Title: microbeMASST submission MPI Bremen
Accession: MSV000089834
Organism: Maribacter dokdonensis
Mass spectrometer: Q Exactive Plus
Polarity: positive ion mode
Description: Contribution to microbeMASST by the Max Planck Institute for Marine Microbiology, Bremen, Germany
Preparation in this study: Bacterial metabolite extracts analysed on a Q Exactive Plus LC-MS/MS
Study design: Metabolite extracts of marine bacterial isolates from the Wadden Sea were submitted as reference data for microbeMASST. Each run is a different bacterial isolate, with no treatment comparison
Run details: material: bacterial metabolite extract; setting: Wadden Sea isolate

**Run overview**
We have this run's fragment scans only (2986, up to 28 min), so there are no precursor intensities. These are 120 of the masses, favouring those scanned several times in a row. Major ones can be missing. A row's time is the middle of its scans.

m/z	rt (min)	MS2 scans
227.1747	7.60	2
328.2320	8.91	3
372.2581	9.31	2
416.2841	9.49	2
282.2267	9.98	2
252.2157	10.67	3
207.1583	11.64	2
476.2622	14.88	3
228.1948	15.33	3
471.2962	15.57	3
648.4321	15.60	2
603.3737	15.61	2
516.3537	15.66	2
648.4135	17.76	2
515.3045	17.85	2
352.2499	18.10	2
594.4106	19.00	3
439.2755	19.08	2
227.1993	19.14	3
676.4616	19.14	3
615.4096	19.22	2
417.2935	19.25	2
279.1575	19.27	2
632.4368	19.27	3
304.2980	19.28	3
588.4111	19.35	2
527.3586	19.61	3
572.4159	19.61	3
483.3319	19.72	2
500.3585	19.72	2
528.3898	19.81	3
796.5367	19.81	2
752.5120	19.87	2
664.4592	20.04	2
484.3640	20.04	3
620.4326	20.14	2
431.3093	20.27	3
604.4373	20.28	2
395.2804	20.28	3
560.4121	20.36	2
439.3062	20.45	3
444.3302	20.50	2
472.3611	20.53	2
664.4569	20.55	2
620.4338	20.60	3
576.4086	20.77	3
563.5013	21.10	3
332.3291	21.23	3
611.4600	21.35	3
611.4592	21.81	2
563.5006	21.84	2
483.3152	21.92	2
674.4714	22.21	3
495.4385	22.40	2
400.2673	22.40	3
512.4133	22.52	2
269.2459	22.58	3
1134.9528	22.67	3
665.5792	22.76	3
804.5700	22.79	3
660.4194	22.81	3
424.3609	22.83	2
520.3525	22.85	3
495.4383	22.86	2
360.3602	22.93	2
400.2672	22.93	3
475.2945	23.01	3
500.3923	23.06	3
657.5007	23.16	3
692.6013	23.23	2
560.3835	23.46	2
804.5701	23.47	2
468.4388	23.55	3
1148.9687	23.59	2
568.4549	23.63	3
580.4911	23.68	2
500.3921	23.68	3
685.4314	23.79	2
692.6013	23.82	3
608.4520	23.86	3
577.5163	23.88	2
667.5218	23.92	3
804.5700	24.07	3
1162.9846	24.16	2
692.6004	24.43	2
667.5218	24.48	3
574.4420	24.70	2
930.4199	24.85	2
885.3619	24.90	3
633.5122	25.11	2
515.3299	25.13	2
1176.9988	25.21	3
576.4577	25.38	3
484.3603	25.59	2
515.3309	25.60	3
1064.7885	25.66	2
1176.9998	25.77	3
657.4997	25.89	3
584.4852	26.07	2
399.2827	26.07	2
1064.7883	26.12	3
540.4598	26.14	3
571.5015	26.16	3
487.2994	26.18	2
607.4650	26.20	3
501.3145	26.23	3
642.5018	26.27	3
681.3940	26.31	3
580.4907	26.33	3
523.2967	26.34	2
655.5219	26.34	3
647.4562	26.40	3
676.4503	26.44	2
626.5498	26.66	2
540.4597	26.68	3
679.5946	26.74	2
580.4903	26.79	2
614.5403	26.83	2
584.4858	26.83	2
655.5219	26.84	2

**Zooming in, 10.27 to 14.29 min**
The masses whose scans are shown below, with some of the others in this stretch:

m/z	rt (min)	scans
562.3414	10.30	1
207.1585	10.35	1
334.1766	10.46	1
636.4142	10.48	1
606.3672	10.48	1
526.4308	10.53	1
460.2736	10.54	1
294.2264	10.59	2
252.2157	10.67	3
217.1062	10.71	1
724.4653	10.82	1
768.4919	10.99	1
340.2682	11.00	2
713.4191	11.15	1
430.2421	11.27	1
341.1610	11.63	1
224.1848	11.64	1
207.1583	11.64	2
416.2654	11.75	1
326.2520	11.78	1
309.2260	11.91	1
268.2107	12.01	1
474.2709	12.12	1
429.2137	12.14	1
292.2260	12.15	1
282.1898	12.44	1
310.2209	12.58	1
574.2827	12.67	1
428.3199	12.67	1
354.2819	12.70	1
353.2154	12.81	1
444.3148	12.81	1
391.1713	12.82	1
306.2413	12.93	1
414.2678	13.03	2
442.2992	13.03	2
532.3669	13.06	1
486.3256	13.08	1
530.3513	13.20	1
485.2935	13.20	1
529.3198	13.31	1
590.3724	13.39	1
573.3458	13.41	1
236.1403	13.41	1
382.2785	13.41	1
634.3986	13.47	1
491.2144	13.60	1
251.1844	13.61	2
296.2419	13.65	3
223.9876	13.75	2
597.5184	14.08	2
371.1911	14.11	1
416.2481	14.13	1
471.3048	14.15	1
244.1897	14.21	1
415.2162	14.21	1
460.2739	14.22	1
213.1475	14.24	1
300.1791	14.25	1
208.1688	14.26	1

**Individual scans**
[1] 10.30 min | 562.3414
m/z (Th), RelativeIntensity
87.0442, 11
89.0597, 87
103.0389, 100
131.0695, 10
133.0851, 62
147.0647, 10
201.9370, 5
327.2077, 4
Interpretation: Ion C24H52NO13+, likely [M+NH4]+ of C24H48O13; structure open. Estimated probability 0.97.
Annotated peaks:
- 87.0442 C4H7O2+
- 89.0597 C4H9O2+
- 103.0389 C4H7O3+
- 131.0695 C6H11O3+
- 133.0851 C6H13O3+
- 147.0647 C6H11O4+
Chance of each structure for C24H48O13 [M+NH4]+:
- CCOC(=O)COCCOCCOCCOCCOCCOCCOCCOCCOCCOCCO (in silico) 19%
- COC(=O)CCOCCOCCOCCOCCOCCOCCOCCOCCOCCOCCO 3%
- something else 78%

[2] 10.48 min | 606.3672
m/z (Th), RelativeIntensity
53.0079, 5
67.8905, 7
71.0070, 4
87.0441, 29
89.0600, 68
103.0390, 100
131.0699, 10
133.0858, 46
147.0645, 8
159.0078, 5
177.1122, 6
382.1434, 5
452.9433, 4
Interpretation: Ion C26H56NO14+, likely [M+NH4]+ of C26H52O14; structure open. Estimated probability 0.97.
Annotated peaks:
- 87.0441 C4H7O2+
- 89.0600 C4H9O2+
- 103.0390 C4H7O3+
- 131.0699 C6H11O3+
- 133.0858 C6H13O3+
- 147.0645 C6H11O4+
- 177.1122 C8H17O4+
Chance of each structure for C26H52O14 [M+NH4]+:
- CCOC(=O)COCCOCCOCCOCCOCCOCCOCCOCCOCCOCCOCCO (in silico) 11%
- COC(=O)CCOCCOCCOCCOCCOCCOCCOCCOCCOCCOCCOCCO 6%
- something else 83%

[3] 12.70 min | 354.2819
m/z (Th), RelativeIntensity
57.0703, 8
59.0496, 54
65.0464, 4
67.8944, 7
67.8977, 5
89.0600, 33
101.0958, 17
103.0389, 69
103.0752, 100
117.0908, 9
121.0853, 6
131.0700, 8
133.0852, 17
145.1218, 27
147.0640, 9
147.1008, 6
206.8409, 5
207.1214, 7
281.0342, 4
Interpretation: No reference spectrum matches. Formula: undetermined. By mass alone: 145.1218 C8H17O2+, 131.0700 C6H11O3+, 121.0853 C5H13O3+, 117.0908 C6H13O2+, 103.0752 C5H11O2+, 103.0389 C4H7O3+, 101.0958 C6H13O+, 89.0600 C4H9O2+, 59.0496 C3H7O+, 57.0703 C4H9+.

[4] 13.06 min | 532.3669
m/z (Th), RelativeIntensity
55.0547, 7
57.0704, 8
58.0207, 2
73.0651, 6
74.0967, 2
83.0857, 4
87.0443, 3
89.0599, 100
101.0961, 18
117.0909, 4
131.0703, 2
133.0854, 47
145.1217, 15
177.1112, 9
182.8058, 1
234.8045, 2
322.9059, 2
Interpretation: Ion C24H54NO11+, likely [M+NH4]+ of C24H50O11; structure open. Estimated probability 0.92. Likely class: Organooxygen compounds.
Annotated peaks:
- 55.0547 C4H7+
- 57.0704 C4H9+
- 73.0651 C4H9O+
- 89.0599 C4H9O2+
- 101.0961 C6H13O+
- 133.0854 C6H13O3+
- 145.1217 C8H17O2+
- 177.1112 C8H17O4+
Chance of each structure for C24H50O11 [M+NH4]+:
- CC(CO)OCC(C)OCC(C)OCC(C)OCCOCCOCCOCCOCCOCCO (in silico) 8%
- CCCCOCCOCCOCCOCCOCCOCCOCCOCCOCCOCCO 8%
- CCC(C)OCCOCCOCCOCCOCCOCCOCCOCCOCCOCCO 4%
- something else 80%

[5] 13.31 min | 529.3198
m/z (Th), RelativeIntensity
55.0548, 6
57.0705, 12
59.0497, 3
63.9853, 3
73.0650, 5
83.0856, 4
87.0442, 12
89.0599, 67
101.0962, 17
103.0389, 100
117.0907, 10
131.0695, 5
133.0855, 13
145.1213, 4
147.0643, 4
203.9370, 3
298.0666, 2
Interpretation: Tentatively CCCCOCCOCCOCCOCCOCCOCCOCCOCCOCCOCC(=O)O (C24H48O12, [M+H]+). Estimated probability 0.53.
Annotated peaks:
- 55.0548 C4H7+
- 57.0705 C4H9+
- 73.0650 C4H9O+
- 83.0856 C6H11+
- 87.0442 C4H7O2+
- 89.0599 C4H9O2+
- 101.0962 C6H13O+
- 103.0389 C4H7O3+
- 117.0907 C6H13O2+
- 131.0695 C6H11O3+
- 133.0855 C6H13O3+
- 147.0643 C6H11O4+
Chance of each structure for C24H48O12 [M+H]+:
- CCCCOCCOCCOCCOCCOCCOCCOCCOCCOCCOCC(=O)O 53%
- something else 47%

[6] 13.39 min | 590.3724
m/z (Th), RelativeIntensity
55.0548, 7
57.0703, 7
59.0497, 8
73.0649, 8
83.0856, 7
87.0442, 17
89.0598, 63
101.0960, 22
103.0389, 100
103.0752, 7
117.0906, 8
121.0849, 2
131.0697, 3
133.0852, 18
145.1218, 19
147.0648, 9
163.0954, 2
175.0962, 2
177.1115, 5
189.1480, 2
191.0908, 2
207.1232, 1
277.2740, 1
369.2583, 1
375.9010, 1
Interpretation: Tentatively CCCCOCCOCCOCCOCCOCCOCCOCCOCCOCCOCCOCC(=O)O (C26H52O13, [M+NH4]+). Estimated probability 0.68. Likely class: Carboxylic acids and derivatives.
Annotated peaks:
- 55.0548 C4H7+
- 57.0703 C4H9+
- 59.0497 C3H7O+
- 73.0649 C4H9O+
- 83.0856 C6H11+
- 87.0442 C4H7O2+
- 89.0598 C4H9O2+
- 101.0960 C6H13O+
- 103.0389 C4H7O3+
- 103.0752 C5H11O2+
- 117.0906 C6H13O2+
- 133.0852 C6H13O3+
- 145.1218 C8H17O2+
- 147.0648 C6H11O4+
- 177.1115 C8H17O4+
Chance of each structure for C26H52O13 [M+NH4]+:
- CCCCOCCOCCOCCOCCOCCOCCOCCOCCOCCOCCOCC(=O)O 68%
- something else 32%

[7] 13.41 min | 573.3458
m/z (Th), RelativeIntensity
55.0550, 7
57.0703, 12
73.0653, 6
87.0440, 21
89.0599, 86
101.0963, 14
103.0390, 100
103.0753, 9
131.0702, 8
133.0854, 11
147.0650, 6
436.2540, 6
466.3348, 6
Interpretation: Appears at about the same time as scan 6, and together they fit one molecule, C26H52O13, as [M+NH4]+ there and [M+H]+ here. The ion is then C26H53O13+.
Annotated peaks:
- 55.0550 C4H7+
- 57.0703 C4H9+
- 73.0653 C4H9O+
- 87.0440 C4H7O2+
- 89.0599 C4H9O2+
- 101.0963 C6H13O+
- 103.0390 C4H7O3+
- 103.0753 C5H11O2+
- 131.0702 C6H11O3+
- 133.0854 C6H13O3+
- 147.0650 C6H11O4+

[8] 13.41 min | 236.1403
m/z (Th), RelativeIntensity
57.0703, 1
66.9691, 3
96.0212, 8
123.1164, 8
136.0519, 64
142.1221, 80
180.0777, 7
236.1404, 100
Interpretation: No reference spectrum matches. Formula: undetermined. By mass alone: 142.1221 C8H16NO+, 123.1164 C9H15+.

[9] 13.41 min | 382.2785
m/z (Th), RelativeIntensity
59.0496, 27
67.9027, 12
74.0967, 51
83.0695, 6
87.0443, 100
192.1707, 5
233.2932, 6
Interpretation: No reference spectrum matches. Formula candidates: C18H40NO7+, score 0.41. By mass alone: 87.0443 C4H7O2+, 74.0967 C4H12N+, 59.0496 C3H7O+.

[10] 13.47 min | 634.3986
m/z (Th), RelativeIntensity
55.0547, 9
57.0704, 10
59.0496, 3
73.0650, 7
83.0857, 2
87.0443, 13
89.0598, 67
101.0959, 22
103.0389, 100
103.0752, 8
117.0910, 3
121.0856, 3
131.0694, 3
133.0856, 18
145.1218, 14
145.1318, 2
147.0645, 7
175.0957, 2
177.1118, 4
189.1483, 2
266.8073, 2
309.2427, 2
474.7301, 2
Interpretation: Tentatively CCCCOCCOCCOCCOCCOCCOCCOCCOCCOCCOCCOCCOCC(=O)O (C28H56O14, [M+NH4]+). Estimated probability 0.66. Likely class: Carboxylic acids and derivatives.
Annotated peaks:
- 55.0547 C4H7+
- 57.0704 C4H9+
- 73.0650 C4H9O+
- 87.0443 C4H7O2+
- 89.0598 C4H9O2+
- 101.0959 C6H13O+
- 103.0389 C4H7O3+
- 103.0752 C5H11O2+
- 133.0856 C6H13O3+
- 145.1218 C8H17O2+
- 147.0645 C6H11O4+
- 177.1118 C8H17O4+
Chance of each structure for C28H56O14 [M+NH4]+:
- CCCCOCCOCCOCCOCCOCCOCCOCCOCCOCCOCCOCCOCC(=O)O 66%
- something else 34%

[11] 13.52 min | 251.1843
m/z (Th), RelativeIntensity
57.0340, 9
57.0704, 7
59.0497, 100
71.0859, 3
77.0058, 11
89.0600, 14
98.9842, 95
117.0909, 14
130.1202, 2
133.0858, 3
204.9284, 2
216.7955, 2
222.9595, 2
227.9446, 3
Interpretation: [M+H]+ of C12H26O5; a weak lead is Tetrapropylene glycol, CC(O)COC(C)COC(C)COC(C)CO or something close to it. Estimated probability 0.51. Likely class: Organooxygen compounds.
Annotated peaks:
- 57.0340 C3H5O+
- 57.0704 C4H9+
- 59.0497 C3H7O+
- 89.0600 C4H9O2+
- 117.0909 C6H13O2+
Chance of each structure for C12H26O5 [M+H]+:
- Tetrapropylene glycol, CC(O)COC(C)COC(C)COC(C)CO 41%
- 3-[3-[3-(3-hydroxypropoxy)propoxy]propoxy]propan-1-ol, OCCCOCCCOCCCOCCCO 10%
- CC(O)COCC(C)OC(C)COCC(C)O 6%
- CC(O)COC(C)COCC(C)OCC(C)O 6%
- 1-[2-[2-(2-hydroxypropoxy)propoxy]propoxy]propan-2-ol, CC(O)COCC(C)OCC(C)OCC(C)O 6%
- something else 31%

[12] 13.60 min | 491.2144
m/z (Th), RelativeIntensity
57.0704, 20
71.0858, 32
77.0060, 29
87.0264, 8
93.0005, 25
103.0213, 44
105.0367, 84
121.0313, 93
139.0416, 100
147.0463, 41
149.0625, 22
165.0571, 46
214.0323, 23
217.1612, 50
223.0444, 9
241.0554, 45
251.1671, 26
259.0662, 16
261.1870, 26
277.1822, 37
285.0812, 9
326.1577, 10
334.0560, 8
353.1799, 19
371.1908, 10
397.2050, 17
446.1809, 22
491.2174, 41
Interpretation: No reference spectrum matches. Formula candidates: C20H35N4O8S+, score 0.09. By mass alone: 71.0858 C5H11+, 57.0704 C4H9+.

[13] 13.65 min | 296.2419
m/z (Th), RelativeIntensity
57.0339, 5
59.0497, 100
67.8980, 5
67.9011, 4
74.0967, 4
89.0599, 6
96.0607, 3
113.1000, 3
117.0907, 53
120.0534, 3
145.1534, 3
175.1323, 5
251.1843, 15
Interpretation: Ion C14H34NO5+, likely [M+NH4]+ of C14H30O5; structure open. Estimated probability 0.71.
Annotated peaks:
- 57.0339 C3H5O+
- 59.0497 C3H7O+
- 89.0599 C4H9O2+
- 117.0907 C6H13O2+
- 251.1843 C12H27O5+
Chance of each structure for C14H30O5 [M+NH4]+:
- CCOCC(C)OCC(C)OCC(C)OCC(C)O 27%
- 2-[2-[2-(2-ethoxypropoxy)propoxy]propoxy]propan-1-ol, CCOC(C)COC(C)COC(C)COC(C)CO 8%
- CCOCCCOCCCOCCCOCCCO (in silico) 3%
- something else 62%

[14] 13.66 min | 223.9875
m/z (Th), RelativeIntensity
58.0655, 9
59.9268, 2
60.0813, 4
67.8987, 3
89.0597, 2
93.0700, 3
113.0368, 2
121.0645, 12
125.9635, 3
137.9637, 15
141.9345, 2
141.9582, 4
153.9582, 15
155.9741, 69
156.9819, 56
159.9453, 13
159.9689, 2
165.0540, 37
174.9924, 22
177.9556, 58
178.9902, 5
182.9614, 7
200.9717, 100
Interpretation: Reads as inorganic or metal-containing ion. Estimated probability 0.80.

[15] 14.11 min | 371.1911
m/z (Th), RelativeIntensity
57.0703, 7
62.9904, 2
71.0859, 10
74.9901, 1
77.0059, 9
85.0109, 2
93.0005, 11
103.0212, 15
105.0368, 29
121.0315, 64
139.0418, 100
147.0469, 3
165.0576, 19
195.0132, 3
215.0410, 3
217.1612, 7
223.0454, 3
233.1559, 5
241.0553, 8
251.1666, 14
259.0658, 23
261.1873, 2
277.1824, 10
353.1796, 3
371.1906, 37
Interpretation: Best ion formula, uncertain: C16H35O5S2+. Estimated probability 0.51.
Annotated peaks:
- 57.0703 C4H9+
- 71.0859 C5H11+
- 77.0059 C2H5OS+
- 93.0005 C2H5O2S+
- 103.0212 C4H7OS+
- 105.0368 C4H9OS+
- 121.0315 C4H9O2S+
- 139.0418 C4H11O3S+
- 165.0576 C6H13O3S+
- 217.1612 C12H25OS+
- 233.1559 C12H25O2S+
- 241.0553 C8H17O4S2+
- 251.1666 C12H27O3S+
- 259.0658 C8H19O5S2+
- 277.1824 C14H29O3S+
- 371.1906 precursor

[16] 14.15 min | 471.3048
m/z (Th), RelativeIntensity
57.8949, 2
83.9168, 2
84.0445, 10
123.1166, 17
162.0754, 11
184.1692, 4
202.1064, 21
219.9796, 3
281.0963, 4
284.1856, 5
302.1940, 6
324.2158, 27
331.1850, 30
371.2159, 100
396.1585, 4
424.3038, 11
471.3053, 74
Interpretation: Best ion formula, uncertain: C24H43N2O7+. Estimated probability 0.78.
Annotated peaks:
- 84.0445 C4H6NO+
- 123.1166 C9H15+
- 162.0754 C6H12NO4+
- 184.1692 C11H22NO+
- 202.1064 C9H16NO4+
- 284.1856 C15H26NO4+
- 324.2158 C18H30NO4+
- 331.1850 C15H27N2O6+
- 371.2159 C18H31N2O6+
- 471.3053 precursor

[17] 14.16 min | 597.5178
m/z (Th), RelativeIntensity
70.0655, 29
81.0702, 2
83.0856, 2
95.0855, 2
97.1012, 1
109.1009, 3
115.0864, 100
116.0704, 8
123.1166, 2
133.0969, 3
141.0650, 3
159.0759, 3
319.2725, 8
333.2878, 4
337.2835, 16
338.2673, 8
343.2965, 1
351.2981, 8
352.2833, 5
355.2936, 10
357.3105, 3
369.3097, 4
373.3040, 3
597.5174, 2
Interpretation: Ion C35H69N2O5+, likely [M+H]+ of C35H68N2O5; structure open. Estimated probability 1.00.
Annotated peaks:
- 70.0655 C4H8N+
- 115.0864 C5H11N2O+
- 116.0704 C5H10NO2+
- 337.2835 C20H37N2O2+
- 338.2673 C20H36NO3+
- 352.2833 C21H38NO3+
- 355.2936 C20H39N2O3+
- 369.3097 C21H41N2O3+
- 597.5174 precursor
Chance of each structure for C35H68N2O5 [M+H]+:
- CCCCCCCCCCCCC(CC(=O)NC(CCCN)C(=O)O)OC(=O)CCCCCCCCCCCC(C)C (in silico) 10%
- CC(C)CCCCCCCCCCCC(=O)OC(CCCCCCCCCC(C)C)CC(=O)NC(CCCN)C(=O)O (in silico) 5%
- CCCCCCCCCCCCCCC(=O)OC(CCCCCCC)CCCCCCC(=O)NC(CCCN)C(=O)O 3%
- 5-amino-2-(9-undecanoyloxynonadecanoylamino)pentanoic acid, CCCCCCCCCCC(=O)OC(CCCCCCCCCC)CCCCCCCC(=O)NC(CCCN)C(=O)O 3%
- something else 79%

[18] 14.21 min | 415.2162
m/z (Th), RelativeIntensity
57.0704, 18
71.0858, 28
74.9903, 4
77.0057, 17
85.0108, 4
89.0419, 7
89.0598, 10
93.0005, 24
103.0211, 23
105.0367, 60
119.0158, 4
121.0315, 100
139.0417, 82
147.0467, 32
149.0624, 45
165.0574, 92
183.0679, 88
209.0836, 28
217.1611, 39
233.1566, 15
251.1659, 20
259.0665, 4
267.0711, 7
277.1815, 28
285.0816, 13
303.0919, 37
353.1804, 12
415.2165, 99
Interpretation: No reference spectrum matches. Formula: undetermined. By mass alone: 89.0598 C4H9O2+, 71.0858 C5H11+, 57.0704 C4H9+.

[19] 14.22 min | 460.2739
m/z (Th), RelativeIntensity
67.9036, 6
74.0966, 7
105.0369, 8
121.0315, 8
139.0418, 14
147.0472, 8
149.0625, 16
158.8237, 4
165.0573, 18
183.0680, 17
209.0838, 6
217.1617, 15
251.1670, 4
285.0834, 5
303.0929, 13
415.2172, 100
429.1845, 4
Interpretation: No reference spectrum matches. Formula: undetermined. Mass differences fit C2H7N to 415.2172. By mass alone: 74.0966 C4H12N+.

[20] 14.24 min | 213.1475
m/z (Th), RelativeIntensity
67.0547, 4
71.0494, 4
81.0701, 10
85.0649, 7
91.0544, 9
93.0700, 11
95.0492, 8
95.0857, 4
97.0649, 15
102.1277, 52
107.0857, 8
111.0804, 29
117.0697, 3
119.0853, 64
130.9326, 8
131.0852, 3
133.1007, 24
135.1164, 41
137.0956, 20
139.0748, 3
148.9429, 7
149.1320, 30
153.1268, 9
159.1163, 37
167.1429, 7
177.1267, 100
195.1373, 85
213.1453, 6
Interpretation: Ion C12H21O3+, likely [M+H]+ of C12H20O3; structure open. Estimated probability 0.87.
Annotated peaks:
- 81.0701 C6H9+
- 85.0649 C5H9O+
- 91.0544 C7H7+
- 93.0700 C7H9+
- 95.0492 C6H7O+
- 95.0857 C7H11+
- 97.0649 C6H9O+
- 107.0857 C8H11+
- 111.0804 C7H11O+
- 119.0853 C9H11+
- 133.1007 C10H13+
- 135.1164 C10H15+
- 137.0956 C9H13O+
- 149.1320 C11H17+
- 153.1268 C10H17O+
- 159.1163 C12H15+
- 167.1429 C11H19O+
- 177.1267 C12H17O+
- 195.1373 C12H19O2+

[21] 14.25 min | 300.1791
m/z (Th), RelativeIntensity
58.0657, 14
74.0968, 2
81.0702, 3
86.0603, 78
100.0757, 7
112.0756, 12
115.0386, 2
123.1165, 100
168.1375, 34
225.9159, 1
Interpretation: The ion is C15H26NO5+. Estimated probability 1.00.
Annotated peaks:
- 58.0657 C3H8N+
- 86.0603 C4H8NO+
- 100.0757 C5H10NO+
- 112.0756 C6H10NO+
- 123.1165 C9H15+
- 168.1375 C10H18NO+

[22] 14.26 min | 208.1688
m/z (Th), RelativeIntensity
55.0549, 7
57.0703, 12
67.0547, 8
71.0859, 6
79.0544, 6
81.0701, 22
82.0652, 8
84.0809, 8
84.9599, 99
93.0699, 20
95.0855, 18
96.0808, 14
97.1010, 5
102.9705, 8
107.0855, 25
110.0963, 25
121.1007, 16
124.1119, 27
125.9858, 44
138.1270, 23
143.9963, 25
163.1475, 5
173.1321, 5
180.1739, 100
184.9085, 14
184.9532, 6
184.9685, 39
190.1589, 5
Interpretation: Best ion formula, uncertain: C13H22NO+. Estimated probability 0.58.
Annotated peaks:
- 55.0549 C4H7+
- 57.0703 C4H9+
- 67.0547 C5H7+
- 71.0859 C5H11+
- 79.0544 C6H7+
- 81.0701 C6H9+
- 82.0652 C5H8N+
- 84.0809 C5H10N+
- 93.0699 C7H9+
- 95.0855 C7H11+
- 96.0808 C6H10N+
- 97.1010 C7H13+
- 107.0855 C8H11+
- 110.0963 C7H12N+
- 121.1007 C9H13+
- 124.1119 C8H14N+
- 138.1270 C9H16N+
- 163.1475 C12H19+
- 173.1321 C13H17+
- 180.1739 C12H22N+
- 190.1589 C13H20N+
Chance of each structure for C13H23NO2 [M+H-H2O]+:
- 12-cyanododecanoic acid, N#CCCCCCCCCCCCC(=O)O 12%
- something else 88%

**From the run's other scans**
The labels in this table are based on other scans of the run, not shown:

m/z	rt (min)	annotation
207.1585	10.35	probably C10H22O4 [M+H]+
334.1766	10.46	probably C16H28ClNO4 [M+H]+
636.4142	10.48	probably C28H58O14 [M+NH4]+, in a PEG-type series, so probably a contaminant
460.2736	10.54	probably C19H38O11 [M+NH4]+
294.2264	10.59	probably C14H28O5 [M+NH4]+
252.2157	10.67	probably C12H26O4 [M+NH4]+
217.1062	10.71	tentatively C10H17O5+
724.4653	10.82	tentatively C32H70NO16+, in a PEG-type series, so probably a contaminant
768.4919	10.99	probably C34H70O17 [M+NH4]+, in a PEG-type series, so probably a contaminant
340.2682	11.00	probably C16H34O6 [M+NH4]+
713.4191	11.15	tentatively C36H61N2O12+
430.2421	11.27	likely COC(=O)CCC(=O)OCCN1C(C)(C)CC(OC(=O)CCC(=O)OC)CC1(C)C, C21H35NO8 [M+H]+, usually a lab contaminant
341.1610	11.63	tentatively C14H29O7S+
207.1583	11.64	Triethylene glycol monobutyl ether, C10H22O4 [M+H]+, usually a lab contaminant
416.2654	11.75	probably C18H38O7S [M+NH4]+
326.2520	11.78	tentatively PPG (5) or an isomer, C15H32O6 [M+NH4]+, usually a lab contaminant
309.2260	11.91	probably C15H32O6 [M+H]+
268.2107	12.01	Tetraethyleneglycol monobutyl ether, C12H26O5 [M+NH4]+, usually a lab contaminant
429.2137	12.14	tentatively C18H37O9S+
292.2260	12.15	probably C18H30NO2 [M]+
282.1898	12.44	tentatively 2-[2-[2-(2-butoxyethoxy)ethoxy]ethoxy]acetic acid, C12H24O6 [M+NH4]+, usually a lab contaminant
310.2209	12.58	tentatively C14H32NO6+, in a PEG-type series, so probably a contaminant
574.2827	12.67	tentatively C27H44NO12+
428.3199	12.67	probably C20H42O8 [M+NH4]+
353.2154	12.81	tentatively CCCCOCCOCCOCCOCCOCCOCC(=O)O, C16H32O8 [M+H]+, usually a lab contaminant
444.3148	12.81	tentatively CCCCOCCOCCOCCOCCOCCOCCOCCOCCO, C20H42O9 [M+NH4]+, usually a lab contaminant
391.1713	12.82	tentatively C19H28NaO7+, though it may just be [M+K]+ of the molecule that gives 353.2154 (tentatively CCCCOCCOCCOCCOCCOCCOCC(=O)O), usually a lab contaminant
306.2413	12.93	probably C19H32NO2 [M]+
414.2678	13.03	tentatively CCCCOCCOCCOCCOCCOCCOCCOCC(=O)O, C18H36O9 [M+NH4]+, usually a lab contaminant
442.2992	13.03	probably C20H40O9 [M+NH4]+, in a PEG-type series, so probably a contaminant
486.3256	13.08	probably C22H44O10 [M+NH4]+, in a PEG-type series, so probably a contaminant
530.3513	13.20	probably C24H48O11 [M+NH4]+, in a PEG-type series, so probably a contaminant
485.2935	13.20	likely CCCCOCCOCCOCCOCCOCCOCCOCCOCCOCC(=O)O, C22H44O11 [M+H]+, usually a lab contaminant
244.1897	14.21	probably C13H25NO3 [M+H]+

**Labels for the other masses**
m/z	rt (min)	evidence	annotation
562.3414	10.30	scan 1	probably C24H48O13 [M+NH4]+
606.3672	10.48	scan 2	probably C26H52O14 [M+NH4]+
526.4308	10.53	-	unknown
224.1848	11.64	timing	probably [M+NH4]+ of the molecule that gives 207.1583 (Triethylene glycol monobutyl ether), usually a lab contaminant
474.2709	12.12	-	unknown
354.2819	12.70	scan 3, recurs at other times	unknown (perhaps background, or a peak's tail)
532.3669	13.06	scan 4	probably C24H50O11 [M+NH4]+, in a PEG-type series, so probably a contaminant
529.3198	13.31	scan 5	tentatively CCCCOCCOCCOCCOCCOCCOCCOCCOCCOCCOCC(=O)O, C24H48O12 [M+H]+, usually a lab contaminant
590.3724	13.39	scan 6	tentatively CCCCOCCOCCOCCOCCOCCOCCOCCOCCOCCOCCOCC(=O)O, C26H52O13 [M+NH4]+, usually a lab contaminant
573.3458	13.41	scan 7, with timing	probably [M+H]+ of the molecule that gives 590.3724 (tentatively CCCCOCCOCCOCCOCCOCCOCCOCCOCCOCCOCCOCC(=O)O), usually a lab contaminant
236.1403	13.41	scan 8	unknown
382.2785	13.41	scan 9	unknown
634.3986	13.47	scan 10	tentatively CCCCOCCOCCOCCOCCOCCOCCOCCOCCOCCOCCOCCOCC(=O)O, C28H56O14 [M+NH4]+, usually a lab contaminant
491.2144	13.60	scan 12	unknown
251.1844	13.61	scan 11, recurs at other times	tentatively Tetrapropylene glycol or an isomer, C12H26O5 [M+H]+, usually a lab contaminant (perhaps background, or a peak's tail)
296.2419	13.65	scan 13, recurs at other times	probably C14H30O5 [M+NH4]+ (perhaps background, or a peak's tail)
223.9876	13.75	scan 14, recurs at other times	probably an inorganic or metal-containing ion (perhaps background, or a peak's tail)
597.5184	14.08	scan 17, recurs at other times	probably C35H68N2O5 [M+H]+ (perhaps background, or a peak's tail)
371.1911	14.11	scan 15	tentatively C16H35O5S2+, in a PEG-type series, so probably a contaminant
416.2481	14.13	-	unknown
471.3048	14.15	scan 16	tentatively C24H43N2O7+
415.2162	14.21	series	probably an ethoxylated polymer, in a series 44.026 Da apart in neutral mass
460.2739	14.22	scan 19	unknown
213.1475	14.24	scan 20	probably C12H20O3 [M+H]+
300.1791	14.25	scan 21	C15H26NO5+
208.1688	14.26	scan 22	tentatively C13H22NO+

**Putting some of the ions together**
- At 11.64 min, 2 masses probably come from one molecule, Triethylene glycol monobutyl ether (C10H22O4), usually a lab contaminant: 207.1583 [M+H]+ and 224.1848 [M+NH4]+.
- At 13.39 min, 2 masses probably come from one molecule, tentatively CCCCOCCOCCOCCOCCOCCOCCOCCOCCOCCOCCOCC(=O)O (C26H52O13), usually a lab contaminant: 590.3724 [M+NH4]+ and 573.3458 [M+H]+.